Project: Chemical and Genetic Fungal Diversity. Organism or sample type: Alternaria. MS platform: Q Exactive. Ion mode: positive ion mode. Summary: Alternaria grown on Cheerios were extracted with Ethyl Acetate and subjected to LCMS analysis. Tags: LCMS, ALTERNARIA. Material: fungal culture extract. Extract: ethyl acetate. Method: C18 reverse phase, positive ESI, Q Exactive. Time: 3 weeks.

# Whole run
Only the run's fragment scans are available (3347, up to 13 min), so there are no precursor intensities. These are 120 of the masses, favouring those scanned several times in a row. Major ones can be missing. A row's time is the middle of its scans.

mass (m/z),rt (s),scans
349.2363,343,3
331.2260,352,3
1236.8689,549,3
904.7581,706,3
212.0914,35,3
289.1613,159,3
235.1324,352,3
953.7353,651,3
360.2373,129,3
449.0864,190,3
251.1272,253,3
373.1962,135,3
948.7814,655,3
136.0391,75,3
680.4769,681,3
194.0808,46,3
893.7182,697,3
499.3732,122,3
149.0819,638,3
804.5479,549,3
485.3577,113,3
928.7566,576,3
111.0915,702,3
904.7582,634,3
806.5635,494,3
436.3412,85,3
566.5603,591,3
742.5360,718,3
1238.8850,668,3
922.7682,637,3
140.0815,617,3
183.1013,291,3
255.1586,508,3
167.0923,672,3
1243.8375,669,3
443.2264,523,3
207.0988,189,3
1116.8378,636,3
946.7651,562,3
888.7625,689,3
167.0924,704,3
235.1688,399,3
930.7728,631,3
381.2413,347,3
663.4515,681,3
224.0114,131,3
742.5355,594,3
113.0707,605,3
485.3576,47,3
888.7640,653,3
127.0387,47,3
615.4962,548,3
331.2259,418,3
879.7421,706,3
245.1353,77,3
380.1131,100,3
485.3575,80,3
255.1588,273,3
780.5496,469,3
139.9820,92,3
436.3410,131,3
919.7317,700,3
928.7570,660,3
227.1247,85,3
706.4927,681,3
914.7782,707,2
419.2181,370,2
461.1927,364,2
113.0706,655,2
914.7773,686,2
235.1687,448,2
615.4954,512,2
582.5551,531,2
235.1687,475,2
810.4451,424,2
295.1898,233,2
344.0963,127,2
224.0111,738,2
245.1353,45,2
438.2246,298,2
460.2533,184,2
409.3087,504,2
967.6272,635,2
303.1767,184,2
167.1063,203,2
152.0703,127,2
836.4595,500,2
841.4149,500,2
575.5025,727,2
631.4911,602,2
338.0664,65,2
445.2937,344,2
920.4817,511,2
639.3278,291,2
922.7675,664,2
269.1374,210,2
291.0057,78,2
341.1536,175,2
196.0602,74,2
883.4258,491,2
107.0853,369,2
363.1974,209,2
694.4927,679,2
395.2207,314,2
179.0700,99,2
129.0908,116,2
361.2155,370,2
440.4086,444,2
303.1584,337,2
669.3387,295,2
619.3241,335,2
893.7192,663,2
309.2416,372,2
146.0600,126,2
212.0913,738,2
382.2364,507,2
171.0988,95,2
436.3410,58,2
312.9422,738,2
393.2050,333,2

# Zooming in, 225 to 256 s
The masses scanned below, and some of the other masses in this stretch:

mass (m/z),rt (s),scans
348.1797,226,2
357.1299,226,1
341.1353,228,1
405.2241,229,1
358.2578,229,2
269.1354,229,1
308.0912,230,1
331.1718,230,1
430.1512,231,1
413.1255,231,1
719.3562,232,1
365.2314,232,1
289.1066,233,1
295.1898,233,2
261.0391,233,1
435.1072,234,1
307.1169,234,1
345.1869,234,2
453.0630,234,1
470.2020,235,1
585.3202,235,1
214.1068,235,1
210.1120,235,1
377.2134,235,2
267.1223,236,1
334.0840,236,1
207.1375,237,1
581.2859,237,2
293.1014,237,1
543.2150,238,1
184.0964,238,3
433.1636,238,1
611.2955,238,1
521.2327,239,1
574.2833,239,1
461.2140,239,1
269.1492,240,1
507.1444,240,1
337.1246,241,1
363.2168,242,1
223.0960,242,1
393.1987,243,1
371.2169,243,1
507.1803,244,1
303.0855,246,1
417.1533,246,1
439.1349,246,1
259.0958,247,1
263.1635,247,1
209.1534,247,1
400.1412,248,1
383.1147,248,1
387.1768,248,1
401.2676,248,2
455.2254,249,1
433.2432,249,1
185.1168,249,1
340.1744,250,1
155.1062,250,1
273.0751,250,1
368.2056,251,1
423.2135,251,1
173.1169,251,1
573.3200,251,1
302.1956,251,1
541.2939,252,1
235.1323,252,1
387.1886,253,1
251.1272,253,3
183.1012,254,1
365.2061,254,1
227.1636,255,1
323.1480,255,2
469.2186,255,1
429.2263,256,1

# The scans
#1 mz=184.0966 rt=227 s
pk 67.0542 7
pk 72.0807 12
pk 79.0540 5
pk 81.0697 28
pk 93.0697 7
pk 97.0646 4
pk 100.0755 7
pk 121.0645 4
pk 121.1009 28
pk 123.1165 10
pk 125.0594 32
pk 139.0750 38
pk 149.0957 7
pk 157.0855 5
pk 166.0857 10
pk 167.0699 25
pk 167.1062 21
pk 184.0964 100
Likely formula C9H13NO3 ([M+H]+, ion C9H14NO3+). Estimated probability 0.91.
Annotated peaks:
  67.0542: C5H7+
  72.0807: C4H10N+
  79.0540: C6H7+
  81.0697: C6H9+
  93.0697: C7H9+ loss of C2H5NO3
  97.0646: C6H9O+ loss of C3H5NO2
  100.0755: C5H10NO+ loss of C4H4O2
  121.0645: C8H9O+ loss of CH5NO2
  125.0594: C7H9O2+ loss of C2H5NO
  139.0750: C8H11O2+ loss of CH3NO
  157.0855: C8H13O3+ loss of HCN
  166.0857: C9H12NO2+ loss of H2O
  167.0699: C9H11O3+ loss of NH3
  184.0964: C9H14NO3+ precursor
Candidates for C9H13NO3 [M+H]+, with the chance of each:
  3-Aipta, CC(=O)C1=C(O)C(C(C)C)NC1=O (0.20)
  none of these (0.80)

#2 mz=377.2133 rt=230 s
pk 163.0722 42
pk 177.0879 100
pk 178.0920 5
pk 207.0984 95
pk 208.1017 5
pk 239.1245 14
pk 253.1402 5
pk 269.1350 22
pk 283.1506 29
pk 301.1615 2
C14H28N6O6, [M+H]+, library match (level 2). SMILES N(CO)(COC)c1nc(N(COC)COC)nc(N(COC)COC)n1.
Annotated peaks:
  163.0722: C6H7N6+
  177.0879: C7H9N6+
  207.0984: C8H11N6O+
  283.1506: C11H19N6O3+
  301.1615: C11H21N6O4+ loss of C3H8O2

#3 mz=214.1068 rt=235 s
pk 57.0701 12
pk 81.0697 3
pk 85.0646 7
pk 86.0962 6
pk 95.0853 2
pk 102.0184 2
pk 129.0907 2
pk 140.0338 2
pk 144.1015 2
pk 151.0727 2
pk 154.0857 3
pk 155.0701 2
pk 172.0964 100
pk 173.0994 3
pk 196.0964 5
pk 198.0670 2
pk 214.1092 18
The ion is C10H16NO4+. Estimated probability 1.00.
Annotated peaks:
  57.0701: C4H9+
  85.0646: C5H9O+
  86.0962: C5H12N+
  172.0964: C8H14NO3+ loss of C2H2O
  196.0964: C10H14NO3+ loss of H2O
  214.1092: C10H16NO4+ precursor

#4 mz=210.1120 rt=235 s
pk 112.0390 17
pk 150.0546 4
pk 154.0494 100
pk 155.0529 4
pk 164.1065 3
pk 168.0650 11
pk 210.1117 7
Likely formula C11H15NO3 ([M+H]+, ion C11H16NO3+). Estimated probability 0.88.
Annotated peaks:
  112.0390: C5H6NO2+ loss of C6H10O
  154.0494: C7H8NO3+ loss of C4H8
  168.0650: C8H10NO3+ loss of C3H6
  210.1117: C11H16NO3+ precursor

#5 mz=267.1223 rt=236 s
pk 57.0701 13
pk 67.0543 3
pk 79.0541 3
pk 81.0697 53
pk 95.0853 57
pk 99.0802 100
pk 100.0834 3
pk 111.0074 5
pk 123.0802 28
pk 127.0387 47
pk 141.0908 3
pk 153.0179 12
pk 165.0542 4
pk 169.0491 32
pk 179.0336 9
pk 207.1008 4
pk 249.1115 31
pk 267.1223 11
The ion is C14H19O5+. Estimated probability 0.97.
Annotated peaks:
  57.0701: C4H9+
  81.0697: C6H9+
  95.0853: C7H11+
  99.0802: C6H11O+
  111.0074: C5H3O3+
  123.0802: C8H11O+
  127.0387: C6H7O3+
  153.0179: C7H5O4+
  169.0491: C8H9O4+ loss of C6H10O
  179.0336: C9H7O4+ loss of C5H12O
  249.1115: C14H17O4+ loss of H2O
  267.1223: C14H19O5+ precursor

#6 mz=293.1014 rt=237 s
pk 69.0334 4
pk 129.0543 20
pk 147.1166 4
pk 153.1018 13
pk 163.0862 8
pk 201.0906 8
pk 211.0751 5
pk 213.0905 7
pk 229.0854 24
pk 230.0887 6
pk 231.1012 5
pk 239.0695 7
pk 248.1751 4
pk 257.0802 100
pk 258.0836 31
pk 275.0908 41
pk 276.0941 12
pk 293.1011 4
Best structure, with high confidence: Altenuene, COc1cc(O)c2c(c1)C1=CC(O)C(O)CC1(C)OC2=O (C15H16O6, [M+H]+). Estimated probability 0.90.
Annotated peaks:
  129.0543: C6H9O3+
  201.0906: C13H13O2+ loss of C2H4O4
  211.0751: C14H11O2+
  213.0905: C14H13O2+ loss of CH4O4
  229.0854: C14H13O3+ loss of CH2O2 + H2O
  231.1012: C14H15O3+ loss of CH2O3
  239.0695: C15H11O3+ loss of 3 H2O
  257.0802: C15H13O4+ loss of 2 H2O
  275.0908: C15H15O5+ loss of H2O
  293.1011: C15H17O6+ precursor
Candidates for C15H16O6 [M+H]+, with the chance of each:
  Altenuene, COc1cc(O)c2c(c1)C1=CC(O)C(O)CC1(C)OC2=O (0.90)
  none of these (0.10)

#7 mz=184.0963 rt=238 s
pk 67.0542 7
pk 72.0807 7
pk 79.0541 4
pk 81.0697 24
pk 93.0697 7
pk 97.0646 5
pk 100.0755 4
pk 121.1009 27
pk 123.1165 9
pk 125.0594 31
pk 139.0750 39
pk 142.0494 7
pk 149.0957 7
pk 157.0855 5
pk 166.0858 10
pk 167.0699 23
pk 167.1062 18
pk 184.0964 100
Likely formula C9H13NO3 ([M+H]+, ion C9H14NO3+). Estimated probability 0.92.
Annotated peaks:
  67.0542: C5H7+
  72.0807: C4H10N+
  79.0541: C6H7+
  81.0697: C6H9+
  93.0697: C7H9+ loss of C2H5NO3
  97.0646: C6H9O+ loss of C3H5NO2
  100.0755: C5H10NO+ loss of C4H4O2
  125.0594: C7H9O2+ loss of C2H5NO
  139.0750: C8H11O2+ loss of CH3NO
  142.0494: C6H8NO3+ loss of C3H6
  157.0855: C8H13O3+ loss of HCN
  166.0858: C9H12NO2+ loss of H2O
  167.0699: C9H11O3+ loss of NH3
  184.0964: C9H14NO3+ precursor
Candidates for C9H13NO3 [M+H]+, with the chance of each:
  3-Aipta, CC(=O)C1=C(O)C(C(C)C)NC1=O (0.20)
  none of these (0.80)

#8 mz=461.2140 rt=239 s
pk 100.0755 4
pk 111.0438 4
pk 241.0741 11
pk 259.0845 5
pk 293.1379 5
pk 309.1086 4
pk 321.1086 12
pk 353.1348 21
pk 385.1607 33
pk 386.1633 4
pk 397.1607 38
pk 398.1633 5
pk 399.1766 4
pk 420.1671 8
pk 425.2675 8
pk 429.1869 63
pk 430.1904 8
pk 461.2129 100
Ion formula probably C23H34NaO8+. Estimated probability 0.59.
Annotated peaks:
  111.0438: C6H7O2+
  293.1379: C16H21O5+
  385.1607: C20H26NaO6+ loss of C3H8O2
  399.1766: C21H28NaO6+ loss of C2H6O2
  429.1869: C22H30NaO7+ loss of CH4O
  461.2129: C23H34NaO8+ precursor

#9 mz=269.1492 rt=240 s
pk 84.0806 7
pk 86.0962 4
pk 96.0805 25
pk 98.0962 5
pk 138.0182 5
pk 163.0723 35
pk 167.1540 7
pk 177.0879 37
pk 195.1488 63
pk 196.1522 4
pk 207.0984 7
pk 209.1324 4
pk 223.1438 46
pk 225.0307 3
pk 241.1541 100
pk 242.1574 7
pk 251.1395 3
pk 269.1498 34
Likely formula C13H20N2O4 ([M+H]+, ion C13H21N2O4+). Estimated probability 0.95.
Annotated peaks:
  84.0806: C5H10N+
  86.0962: C5H12N+
  96.0805: C6H10N+
  98.0962: C6H12N+
  138.0182: C6H4NO3+
  167.1540: C10H19N2+
  195.1488: C11H19N2O+ loss of C2H2O3
  223.1438: C12H19N2O2+ loss of CH2O2
  241.1541: C12H21N2O3+ loss of CO
  269.1498: C13H21N2O4+ precursor
Candidates for C13H20N2O4 [M+H]+, with the chance of each:
  Gramipiperazine B, CCC(C)C1NC(=O)C2CCCC(C(=O)O)N2C1=O (0.25)
  CC(C)CC1NC(=O)C2CCCC(C(=O)O)N2C1=O (in silico) (0.03)
  none of these (0.72)

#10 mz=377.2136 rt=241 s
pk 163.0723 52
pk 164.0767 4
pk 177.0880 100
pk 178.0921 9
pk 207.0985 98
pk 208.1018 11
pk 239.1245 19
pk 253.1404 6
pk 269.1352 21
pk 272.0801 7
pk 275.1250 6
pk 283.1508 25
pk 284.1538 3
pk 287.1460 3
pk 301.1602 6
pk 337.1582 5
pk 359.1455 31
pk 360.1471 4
[M+H]+ of C14H28N6O6; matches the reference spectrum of COCN(CO)c1nc(N(COC)COC)nc(N(COC)COC)n1.
Annotated peaks:
  163.0723: C6H7N6+
  177.0880: C7H9N6+
  207.0985: C8H11N6O+
  283.1508: C11H19N6O3+
  287.1460: C10H19N6O4+ loss of C4H10O2

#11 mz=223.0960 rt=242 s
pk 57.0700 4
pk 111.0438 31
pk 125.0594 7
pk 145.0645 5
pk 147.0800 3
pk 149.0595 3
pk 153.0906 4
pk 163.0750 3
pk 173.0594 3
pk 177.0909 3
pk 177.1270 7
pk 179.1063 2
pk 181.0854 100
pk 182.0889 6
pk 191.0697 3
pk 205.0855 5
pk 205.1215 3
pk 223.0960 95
The ion is C12H15O4+. Estimated probability 1.00.
Annotated peaks:
  57.0700: C4H9+
  111.0438: C6H7O2+
  125.0594: C7H9O2+ loss of C5H6O2
  145.0645: C10H9O+ loss of C2H6O3
  153.0906: C9H13O2+ loss of C3H2O2
  181.0854: C10H13O3+ loss of C2H2O
  205.0855: C12H13O3+ loss of H2O
  223.0960: C12H15O4+ precursor

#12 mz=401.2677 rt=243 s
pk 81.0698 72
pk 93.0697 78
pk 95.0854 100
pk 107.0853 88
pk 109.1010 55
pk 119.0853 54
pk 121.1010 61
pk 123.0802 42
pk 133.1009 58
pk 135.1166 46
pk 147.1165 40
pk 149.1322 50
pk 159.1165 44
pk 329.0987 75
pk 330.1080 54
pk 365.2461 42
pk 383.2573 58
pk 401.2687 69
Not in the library, but it fragments like terpestacin (CC1=CCC2(C)C(=O)C(=O)C(=C(C)CO)C2CCC(C)C(O)CCC(C)=CCC1) offset by -2.0157 = -H2. Likely C25H36O4, observed as [M+H]+. The link is tentative.
Annotated peaks:
  81.0698: C6H9+
  93.0697: C7H9+
  95.0854: C7H11+
  107.0853: C8H11+
  109.1010: C8H13+
  119.0853: C9H11+
  121.1010: C9H13+
  123.0802: C8H11O+
  133.1009: C10H13+
  135.1166: C10H15+
  147.1165: C11H15+
  149.1322: C11H17+
  159.1165: C12H15+
  365.2461: C25H33O2+ loss of 2 H2O
  383.2573: C25H35O3+ loss of H2O
  401.2687: C25H37O4+ precursor

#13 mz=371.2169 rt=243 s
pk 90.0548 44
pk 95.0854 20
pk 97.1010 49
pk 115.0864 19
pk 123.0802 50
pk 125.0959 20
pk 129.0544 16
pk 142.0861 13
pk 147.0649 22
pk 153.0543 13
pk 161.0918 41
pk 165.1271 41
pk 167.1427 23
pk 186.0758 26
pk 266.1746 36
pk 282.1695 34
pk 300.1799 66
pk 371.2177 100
Ion formula probably C18H31N2O6+. This ion alone may not settle the call. Estimated probability 0.84.
Annotated peaks:
  90.0548: C3H8NO2+
  95.0854: C7H11+
  97.1010: C7H13+
  115.0864: C5H11N2O+
  123.0802: C8H11O+
  125.0959: C8H13O+
  129.0544: C6H9O3+
  142.0861: C7H12NO2+
  147.0649: C6H11O4+
  153.0543: C8H9O3+
  161.0918: C6H13N2O3+
  165.1271: C11H17O+
  167.1427: C11H19O+
  186.0758: C8H12NO4+
  266.1746: C15H24NO3+
  282.1695: C15H24NO4+ loss of C3H7NO2
  300.1799: C15H26NO5+ loss of C3H5NO
  371.2177: C18H31N2O6+ precursor

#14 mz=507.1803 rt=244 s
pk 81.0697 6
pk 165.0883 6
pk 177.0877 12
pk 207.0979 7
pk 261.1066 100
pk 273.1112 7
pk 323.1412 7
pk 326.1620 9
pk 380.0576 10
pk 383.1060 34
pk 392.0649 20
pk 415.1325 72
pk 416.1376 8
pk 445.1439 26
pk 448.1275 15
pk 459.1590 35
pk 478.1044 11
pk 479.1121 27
Low-mass fragments fit 81.0697 C6H9+.

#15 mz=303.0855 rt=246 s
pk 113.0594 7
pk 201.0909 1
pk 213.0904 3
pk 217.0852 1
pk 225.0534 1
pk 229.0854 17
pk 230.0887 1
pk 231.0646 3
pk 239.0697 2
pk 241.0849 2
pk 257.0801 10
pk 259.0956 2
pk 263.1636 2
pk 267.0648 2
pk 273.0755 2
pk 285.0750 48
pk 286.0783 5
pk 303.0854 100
Likely formula C16H14O6 ([M+H]+, ion C16H15O6+). Estimated probability 0.94.
Annotated peaks:
  113.0594: C6H9O2+
  213.0904: C14H13O2+ loss of C2H2O4
  229.0854: C14H13O3+ loss of C2H2O3
  231.0646: C13H11O4+ loss of C3H4O2
  241.0849: C15H13O3+ loss of CH2O3
  257.0801: C15H13O4+ loss of CH2O2
  259.0956: C15H15O4+ loss of CO2
  273.0755: C15H13O5+ loss of CH2O
  285.0750: C16H13O5+ loss of H2O
  303.0854: C16H15O6+ precursor

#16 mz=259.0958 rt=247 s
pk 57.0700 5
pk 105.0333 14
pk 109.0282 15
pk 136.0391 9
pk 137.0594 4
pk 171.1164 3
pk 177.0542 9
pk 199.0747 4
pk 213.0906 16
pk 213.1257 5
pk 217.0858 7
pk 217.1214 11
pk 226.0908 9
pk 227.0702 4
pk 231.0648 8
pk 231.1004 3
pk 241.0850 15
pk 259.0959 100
The ion is C15H15O4+. Estimated probability 1.00.
Annotated peaks:
  57.0700: C4H9+
  105.0333: C7H5O+
  109.0282: C6H5O2+
  137.0594: C8H9O2+
  171.1164: C13H15+ loss of C2O4
  177.0542: C10H9O3+ loss of C5H6O
  199.0747: C13H11O2+ loss of C2H4O2
  213.0906: C14H13O2+ loss of CH2O2
  217.0858: C13H13O3+ loss of C2H2O
  227.0702: C14H11O3+ loss of CH4O
  231.0648: C13H11O4+ loss of C2H4
  231.1004: C14H15O3+ loss of CO
  241.0850: C15H13O3+ loss of H2O
  259.0959: C15H15O4+ precursor

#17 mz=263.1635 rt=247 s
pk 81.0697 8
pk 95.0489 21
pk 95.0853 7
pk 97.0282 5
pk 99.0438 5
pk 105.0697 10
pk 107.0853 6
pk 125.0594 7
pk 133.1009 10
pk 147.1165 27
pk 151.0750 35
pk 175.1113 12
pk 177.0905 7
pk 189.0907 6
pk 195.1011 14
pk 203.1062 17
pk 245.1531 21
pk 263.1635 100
The ion is C16H23O3+. Estimated probability 1.00.
Annotated peaks:
  81.0697: C6H9+
  95.0489: C6H7O+
  95.0853: C7H11+
  97.0282: C5H5O2+
  99.0438: C5H7O2+
  105.0697: C8H9+
  107.0853: C8H11+
  125.0594: C7H9O2+
  133.1009: C10H13+
  147.1165: C11H15+
  151.0750: C9H11O2+
  175.1113: C12H15O+ loss of C4H8O2
  177.0905: C11H13O2+ loss of C5H10O
  189.0907: C12H13O2+ loss of C4H10O
  195.1011: C11H15O3+ loss of C5H8
  203.1062: C13H15O2+ loss of C3H8O
  245.1531: C16H21O2+ loss of H2O
  263.1635: C16H23O3+ precursor

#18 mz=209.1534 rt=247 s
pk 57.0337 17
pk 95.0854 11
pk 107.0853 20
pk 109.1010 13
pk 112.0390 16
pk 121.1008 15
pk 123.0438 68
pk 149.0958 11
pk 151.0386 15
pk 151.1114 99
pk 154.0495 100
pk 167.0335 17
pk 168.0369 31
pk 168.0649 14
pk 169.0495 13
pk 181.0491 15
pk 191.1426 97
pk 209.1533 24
The ion is C13H21O2+. Estimated probability 0.95.
Annotated peaks:
  57.0337: C3H5O+
  95.0854: C7H11+
  107.0853: C8H11+
  109.1010: C8H13+
  121.1008: C9H13+ loss of C4H8O2
  123.0438: C7H7O2+ loss of C6H14
  149.0958: C10H13O+ loss of C3H8O
  151.1114: C10H15O+ loss of C3H6O
  191.1426: C13H19O+ loss of H2O
  209.1533: C13H21O2+ precursor
Candidates for C13H20O2 [M+H]+, with the chance of each:
  CC(=O)C=CC12OC1(C)CCCC2(C)C (0.47)
  CC(=O)C=CCC1(C)CCC(C)=C(C)O1 (0.04)
  none of these (0.49)

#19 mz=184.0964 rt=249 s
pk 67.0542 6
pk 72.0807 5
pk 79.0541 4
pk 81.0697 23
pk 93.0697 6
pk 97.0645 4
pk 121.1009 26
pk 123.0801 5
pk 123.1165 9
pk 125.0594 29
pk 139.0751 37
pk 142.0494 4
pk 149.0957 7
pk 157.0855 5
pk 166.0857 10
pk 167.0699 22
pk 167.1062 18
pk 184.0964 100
Likely formula C9H13NO3 ([M+H]+, ion C9H14NO3+). Estimated probability 0.92.
Annotated peaks:
  67.0542: C5H7+
  72.0807: C4H10N+
  79.0541: C6H7+
  81.0697: C6H9+
  93.0697: C7H9+ loss of C2H5NO3
  97.0645: C6H9O+ loss of C3H5NO2
  123.0801: C8H11O+ loss of CH3NO2
  125.0594: C7H9O2+ loss of C2H5NO
  139.0751: C8H11O2+ loss of CH3NO
  142.0494: C6H8NO3+ loss of C3H6
  157.0855: C8H13O3+ loss of HCN
  166.0857: C9H12NO2+ loss of H2O
  167.0699: C9H11O3+ loss of NH3
  184.0964: C9H14NO3+ precursor
Candidates for C9H13NO3 [M+H]+, with the chance of each:
  3-Aipta, CC(=O)C1=C(O)C(C(C)C)NC1=O (0.20)
  none of these (0.80)

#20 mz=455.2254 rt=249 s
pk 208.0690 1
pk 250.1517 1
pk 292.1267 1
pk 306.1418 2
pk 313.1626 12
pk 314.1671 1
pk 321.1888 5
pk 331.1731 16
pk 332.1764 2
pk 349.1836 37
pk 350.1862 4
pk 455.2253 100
[M+Na]+ of C22H32N4O5; a weak lead is CC(C)CC1NC(=O)C(C)N(C)C(=O)CNC(=O)C(C(O)c2ccccc2)N(C)C1=O or something close to it. Estimated probability 0.52.
Annotated peaks:
  306.1418: C13H21N3NaO4+
  313.1626: C15H22N4NaO2+
  321.1888: C14H26N4NaO3+
  331.1731: C15H24N4NaO3+
  349.1836: C15H26N4NaO4+
  455.2253: C22H32N4NaO5+ precursor

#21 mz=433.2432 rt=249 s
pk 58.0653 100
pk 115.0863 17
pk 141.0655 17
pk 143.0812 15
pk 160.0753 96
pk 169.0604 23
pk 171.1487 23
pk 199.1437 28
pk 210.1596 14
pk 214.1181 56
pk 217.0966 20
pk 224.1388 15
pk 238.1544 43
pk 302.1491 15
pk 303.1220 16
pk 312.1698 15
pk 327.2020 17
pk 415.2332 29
Comes out with scan 20, and the two masses fit one molecule, C22H32N4O5, as [M+Na]+ there and [M+H]+ here. [M+H]+ of C22H32N4O5; a weak lead is CC(C)CC1NC(=O)C(C)N(C)C(=O)CNC(=O)C(C(O)c2ccccc2)N(C)C1=O or something close to it. Estimated probability 0.66.
Annotated peaks:
  58.0653: C3H8N+
  115.0863: C5H11N2O+
  141.0655: C6H9N2O2+
  143.0812: C6H11N2O2+
  160.0753: C10H10NO+
  169.0604: C7H9N2O3+
  171.1487: C9H19N2O+
  199.1437: C10H19N2O2+
  210.1596: C11H20N3O+
  214.1181: C9H16N3O3+
  217.0966: C12H13N2O2+
  224.1388: C11H18N3O2+
  238.1544: C12H20N3O2+
  302.1491: C16H20N3O3+
  303.1220: C17H19O5+
  312.1698: C18H22N3O2+
  327.2020: C15H27N4O4+
  415.2332: C22H31N4O4+ loss of H2O

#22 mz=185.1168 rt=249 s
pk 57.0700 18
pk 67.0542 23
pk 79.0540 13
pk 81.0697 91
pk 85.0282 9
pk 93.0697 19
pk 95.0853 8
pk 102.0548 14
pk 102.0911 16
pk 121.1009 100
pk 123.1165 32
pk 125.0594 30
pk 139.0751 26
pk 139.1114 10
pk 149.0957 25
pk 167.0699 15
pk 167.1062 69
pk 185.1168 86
Likely formula C10H16O3 ([M+H]+, ion C10H17O3+). Estimated probability 0.93.
Annotated peaks:
  57.0700: C4H9+
  67.0542: C5H7+
  79.0540: C6H7+
  81.0697: C6H9+
  85.0282: C4H5O2+
  93.0697: C7H9+ loss of C3H8O3
  95.0853: C7H11+ loss of C3H6O3
  121.1009: C9H13+ loss of CH2O2 + H2O
  123.1165: C9H15+ loss of CH2O3
  125.0594: C7H9O2+ loss of C3H8O
  139.0751: C8H11O2+ loss of C2H6O
  139.1114: C9H15O+ loss of CH2O2
  149.0957: C10H13O+ loss of 2 H2O
  167.1062: C10H15O2+ loss of H2O
  185.1168: C10H17O3+ precursor

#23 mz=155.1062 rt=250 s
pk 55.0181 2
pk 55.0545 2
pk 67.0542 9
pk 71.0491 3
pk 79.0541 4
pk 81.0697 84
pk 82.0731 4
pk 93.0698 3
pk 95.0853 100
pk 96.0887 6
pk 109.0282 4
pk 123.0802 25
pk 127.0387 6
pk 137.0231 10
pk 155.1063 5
The ion is C9H15O2+. Estimated probability 1.00.
Annotated peaks:
  67.0542: C5H7+ loss of C4H8O2
  79.0541: C6H7+ loss of C3H8O2
  81.0697: C6H9+ loss of C3H6O2
  95.0853: C7H11+ loss of C2H4O2
  123.0802: C8H11O+ loss of CH4O
  155.1063: C9H15O2+ precursor

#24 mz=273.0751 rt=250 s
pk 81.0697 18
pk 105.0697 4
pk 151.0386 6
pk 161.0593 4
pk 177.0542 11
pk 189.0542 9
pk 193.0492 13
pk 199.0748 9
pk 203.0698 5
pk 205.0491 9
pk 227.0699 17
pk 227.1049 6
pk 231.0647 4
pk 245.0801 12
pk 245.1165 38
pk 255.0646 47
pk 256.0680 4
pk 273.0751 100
Likely formula C15H12O5 ([M+H]+, ion C15H13O5+). Estimated probability 0.97.
Annotated peaks:
  105.0697: C8H9+
  151.0386: C8H7O3+
  161.0593: C10H9O2+
  177.0542: C10H9O3+ loss of C5H4O2
  189.0542: C11H9O3+ loss of C4H4O2
  193.0492: C10H9O4+ loss of C5H4O
  199.0748: C13H11O2+ loss of C2H2O3
  203.0698: C12H11O3+ loss of C3H2O2
  205.0491: C11H9O4+ loss of C4H4O
  227.0699: C14H11O3+ loss of CH2O2
  231.0647: C13H11O4+ loss of C2H2O
  245.0801: C14H13O4+ loss of CO
  255.0646: C15H11O4+ loss of H2O
  273.0751: C15H13O5+ precursor

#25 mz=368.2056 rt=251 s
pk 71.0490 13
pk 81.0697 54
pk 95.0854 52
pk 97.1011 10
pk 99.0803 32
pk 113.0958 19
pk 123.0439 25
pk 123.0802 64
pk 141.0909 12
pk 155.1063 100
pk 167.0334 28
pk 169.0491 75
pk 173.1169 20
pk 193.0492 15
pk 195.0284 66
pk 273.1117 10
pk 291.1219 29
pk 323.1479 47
Ion formula probably C19H30NO6+. Estimated probability 0.81.
Annotated peaks:
  71.0490: C4H7O+
  81.0697: C6H9+
  95.0854: C7H11+
  97.1011: C7H13+
  99.0803: C6H11O+
  113.0958: C7H13O+
  123.0439: C7H7O2+
  123.0802: C8H11O+
  141.0909: C8H13O2+
  155.1063: C9H15O2+
  167.0334: C8H7O4+
  169.0491: C8H9O4+
  173.1169: C9H17O3+
  193.0492: C10H9O4+
  195.0284: C9H7O5+
  273.1117: C16H17O4+
  291.1219: C16H19O5+
  323.1479: C17H23O6+ loss of C2H7N

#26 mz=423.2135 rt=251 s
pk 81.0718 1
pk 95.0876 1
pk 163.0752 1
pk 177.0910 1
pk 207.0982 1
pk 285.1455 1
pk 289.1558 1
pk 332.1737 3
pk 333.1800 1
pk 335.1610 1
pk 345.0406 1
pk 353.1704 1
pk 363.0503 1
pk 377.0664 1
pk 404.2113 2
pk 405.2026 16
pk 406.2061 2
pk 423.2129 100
Likely formula C24H32O5 ([M+Na]+, ion C24H32NaO5+). Estimated probability 0.88.
Annotated peaks:
  163.0752: C10H11O2+
  177.0910: C11H13O2+
  207.0982: C10H16NaO3+
  285.1455: C16H22NaO3+
  289.1558: C19H22NaO+
  332.1737: C21H25NaO2+•
  335.1610: C20H24NaO3+ loss of C4H8O2
  353.1704: C20H26NaO4+ loss of C4H6O
  405.2026: C24H30NaO4+ loss of H2O
  423.2129: C24H32NaO5+ precursor

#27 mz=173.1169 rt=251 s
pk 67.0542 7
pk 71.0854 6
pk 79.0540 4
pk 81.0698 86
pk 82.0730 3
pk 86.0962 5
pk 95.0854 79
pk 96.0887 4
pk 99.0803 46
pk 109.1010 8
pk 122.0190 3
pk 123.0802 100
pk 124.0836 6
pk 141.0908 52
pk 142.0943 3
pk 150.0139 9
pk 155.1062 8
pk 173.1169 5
The ion is C9H17O3+. Possibly formed in the source. Estimated probability 1.00.
Annotated peaks:
  67.0542: C5H7+
  71.0854: C5H11+
  81.0698: C6H9+ loss of C3H8O3
  95.0854: C7H11+ loss of C2H6O3
  99.0803: C6H11O+ loss of C3H6O2
  109.1010: C8H13+ loss of CH2O2 + H2O
  123.0802: C8H11O+
  141.0908: C8H13O2+ loss of CH4O
  155.1062: C9H15O2+ loss of H2O
  173.1169: C9H17O3+ precursor

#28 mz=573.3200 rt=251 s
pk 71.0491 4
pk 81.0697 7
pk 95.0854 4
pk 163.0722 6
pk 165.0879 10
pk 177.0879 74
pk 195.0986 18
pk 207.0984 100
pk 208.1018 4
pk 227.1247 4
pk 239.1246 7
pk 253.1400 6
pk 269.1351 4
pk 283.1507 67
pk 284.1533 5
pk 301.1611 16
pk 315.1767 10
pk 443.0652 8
Low-mass fragments fit 81.0697 C6H9+.

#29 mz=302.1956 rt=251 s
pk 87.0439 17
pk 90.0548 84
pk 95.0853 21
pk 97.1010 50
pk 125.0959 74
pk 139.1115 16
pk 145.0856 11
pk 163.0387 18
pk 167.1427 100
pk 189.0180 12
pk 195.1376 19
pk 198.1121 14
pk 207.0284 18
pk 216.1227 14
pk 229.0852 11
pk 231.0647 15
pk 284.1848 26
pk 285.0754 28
Likely formula C15H27NO5 ([M+H]+, ion C15H28NO5+). Estimated probability 0.95. Likely class: Carboxylic acids and derivatives.
Annotated peaks:
  87.0439: C4H7O2+
  90.0548: C3H8NO2+
  95.0853: C7H11+
  97.1010: C7H13+
  125.0959: C8H13O+
  139.1115: C9H15O+
  145.0856: C7H13O3+
  163.0387: C9H7O3+
  167.1427: C11H19O+
  195.1376: C12H19O2+
  198.1121: C10H16NO3+
  216.1227: C10H18NO4+ loss of C5H10O
  284.1848: C15H26NO4+ loss of H2O

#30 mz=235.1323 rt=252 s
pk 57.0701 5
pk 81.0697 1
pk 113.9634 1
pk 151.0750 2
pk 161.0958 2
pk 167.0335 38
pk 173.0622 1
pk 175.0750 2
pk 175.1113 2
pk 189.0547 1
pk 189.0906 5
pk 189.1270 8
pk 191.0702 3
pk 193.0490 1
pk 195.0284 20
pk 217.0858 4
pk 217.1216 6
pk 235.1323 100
The ion is C14H19O3+.

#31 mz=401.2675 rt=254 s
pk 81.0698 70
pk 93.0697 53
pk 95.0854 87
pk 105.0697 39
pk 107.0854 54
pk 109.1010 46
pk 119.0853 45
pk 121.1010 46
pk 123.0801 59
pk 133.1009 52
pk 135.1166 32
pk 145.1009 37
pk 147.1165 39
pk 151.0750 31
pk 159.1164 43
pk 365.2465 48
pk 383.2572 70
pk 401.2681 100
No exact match. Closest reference: terpestacin, CC1=CCC2(C)C(=O)C(=O)C(=C(C)CO)C2CCC(C)C(O)CCC(C)=CCC1 ([M+H]+ 403.2843), shifted by -2.0157 (-H2). That gives C25H36O4 ([M+H]+). Likely change: two fewer hydrogens (one more ring or double bond). The scaffold is a hypothesis.
Annotated peaks:
  81.0698: C6H9+
  93.0697: C7H9+
  95.0854: C7H11+
  105.0697: C8H9+
  107.0854: C8H11+
  109.1010: C8H13+
  119.0853: C9H11+
  121.1010: C9H13+
  123.0801: C8H11O+
  133.1009: C10H13+
  135.1166: C10H15+
  145.1009: C11H13+
  147.1165: C11H15+
  151.0750: C9H11O2+
  159.1164: C12H15+
  365.2465: C25H33O2+ loss of 2 H2O
  383.2572: C25H35O3+ loss of H2O
  401.2681: C25H37O4+ precursor

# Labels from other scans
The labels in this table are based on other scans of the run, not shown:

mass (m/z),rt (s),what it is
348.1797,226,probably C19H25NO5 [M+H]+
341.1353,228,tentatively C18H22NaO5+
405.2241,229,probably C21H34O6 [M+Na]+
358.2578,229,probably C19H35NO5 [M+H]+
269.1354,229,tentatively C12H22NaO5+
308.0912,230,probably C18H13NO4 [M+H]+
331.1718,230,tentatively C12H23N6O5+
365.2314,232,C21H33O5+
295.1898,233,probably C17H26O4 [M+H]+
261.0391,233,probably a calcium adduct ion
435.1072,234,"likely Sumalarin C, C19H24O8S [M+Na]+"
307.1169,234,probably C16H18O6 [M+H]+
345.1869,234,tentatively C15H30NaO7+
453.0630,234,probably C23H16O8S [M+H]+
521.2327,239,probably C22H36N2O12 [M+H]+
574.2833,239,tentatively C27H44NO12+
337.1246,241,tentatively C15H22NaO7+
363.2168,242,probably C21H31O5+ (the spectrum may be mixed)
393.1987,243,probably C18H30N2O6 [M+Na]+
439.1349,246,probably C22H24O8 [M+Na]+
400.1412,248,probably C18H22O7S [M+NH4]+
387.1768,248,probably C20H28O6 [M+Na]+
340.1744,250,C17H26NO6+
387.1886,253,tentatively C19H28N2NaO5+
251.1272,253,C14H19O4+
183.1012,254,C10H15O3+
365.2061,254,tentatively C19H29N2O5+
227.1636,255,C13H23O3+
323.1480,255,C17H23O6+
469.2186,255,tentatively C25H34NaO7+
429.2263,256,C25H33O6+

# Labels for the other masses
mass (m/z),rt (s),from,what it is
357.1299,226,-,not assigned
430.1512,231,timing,probably [M+NH4]+ of the molecule that gives 435.1072 (likely Sumalarin C)
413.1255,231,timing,probably [M+H]+ of the molecule that gives 435.1072 (likely Sumalarin C)
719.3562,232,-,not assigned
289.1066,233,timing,probably [M+H-H2O]+ of the molecule that gives 307.1169 (C16H18O6)
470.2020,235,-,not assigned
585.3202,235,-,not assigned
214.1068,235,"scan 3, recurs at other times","C10H16NO4+ (perhaps background, or a peak's tail)"
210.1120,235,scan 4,probably C11H15NO3 [M+H]+
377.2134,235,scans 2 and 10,"putatively COCN(CO)c1nc(N(COC)COC)nc(N(COC)COC)n1, C14H28N6O6 [M+H]+, usually a lab contaminant"
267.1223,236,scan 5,C14H19O5+
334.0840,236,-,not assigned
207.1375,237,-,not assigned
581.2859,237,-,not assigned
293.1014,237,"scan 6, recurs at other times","Altenuene, C15H16O6 [M+H]+ (perhaps background, or a peak's tail)"
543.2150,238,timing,probably [M+Na]+ of the molecule that gives 521.2327 (C22H36N2O12)
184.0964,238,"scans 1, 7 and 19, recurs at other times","probably C9H13NO3 [M+H]+ (perhaps background, or a peak's tail)"
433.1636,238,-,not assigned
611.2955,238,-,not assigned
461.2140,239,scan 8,tentatively C23H34NaO8+
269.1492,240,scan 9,probably C13H20N2O4 [M+H]+
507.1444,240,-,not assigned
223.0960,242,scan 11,C12H15O4+
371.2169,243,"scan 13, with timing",probably [M+H]+ of the molecule that gives 393.1987 (C18H30N2O6)
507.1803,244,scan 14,not assigned
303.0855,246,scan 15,probably C16H14O6 [M+H]+
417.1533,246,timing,probably [M+H]+ of the molecule that gives 439.1349 (C22H24O8)
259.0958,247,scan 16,C15H15O4+
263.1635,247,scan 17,C16H23O3+
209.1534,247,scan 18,C13H21O2+
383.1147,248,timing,probably [M+H]+ of the molecule that gives 400.1412 (C18H22O7S)
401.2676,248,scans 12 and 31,probably C25H36O4 [M+H]+
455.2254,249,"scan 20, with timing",probably [M+Na]+ of the molecule that gives 433.2432 (C22H32N4O5)
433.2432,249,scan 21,"tentatively CC(C)CC1NC(=O)C(C)N(C)C(=O)CNC(=O)C(C(O)c2ccccc2)N(C)C1=O or an isomer, C22H32N4O5 [M+H]+"
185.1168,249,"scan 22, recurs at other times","probably C10H16O3 [M+H]+ (perhaps background, or a peak's tail)"
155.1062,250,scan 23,C9H15O2+
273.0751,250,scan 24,probably C15H12O5 [M+H]+
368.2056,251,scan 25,tentatively C19H30NO6+
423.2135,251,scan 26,probably C24H32O5 [M+Na]+
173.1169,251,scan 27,C9H17O3+
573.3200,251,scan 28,not assigned
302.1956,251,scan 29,probably C15H27NO5 [M+H]+
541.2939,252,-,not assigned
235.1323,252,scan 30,probably C14H19O3+

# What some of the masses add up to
- At 234 s, 3 masses probably come from one molecule, likely Sumalarin C (C19H24O8S): 435.1072 [M+Na]+, 413.1255 [M+H]+ and 430.1512 [M+NH4]+.
- At 234 s, 2 masses probably come from one molecule, C16H18O6: 307.1169 [M+H]+ and 289.1066 [M+H-H2O]+.
- At 239 s, 2 masses probably come from one molecule, C22H36N2O12: 521.2327 [M+H]+ and 543.2150 [M+Na]+.
- At 243 s, 2 masses probably come from one molecule, C18H30N2O6: 393.1987 [M+Na]+ and 371.2169 [M+H]+.
- At 246 s, 2 masses probably come from one molecule, C22H24O8: 439.1349 [M+Na]+ and 417.1533 [M+H]+.
- At 248 s, 2 masses probably come from one molecule, C18H22O7S: 400.1412 [M+NH4]+ and 383.1147 [M+H]+.
- At 249 s, 2 masses probably come from one molecule, tentatively CC(C)CC1NC(=O)C(C)N(C)C(=O)CNC(=O)C(C(O)c2ccccc2)N(C)C1=O or an isomer (C22H32N4O5): 433.2432 [M+H]+ and 455.2254 [M+Na]+.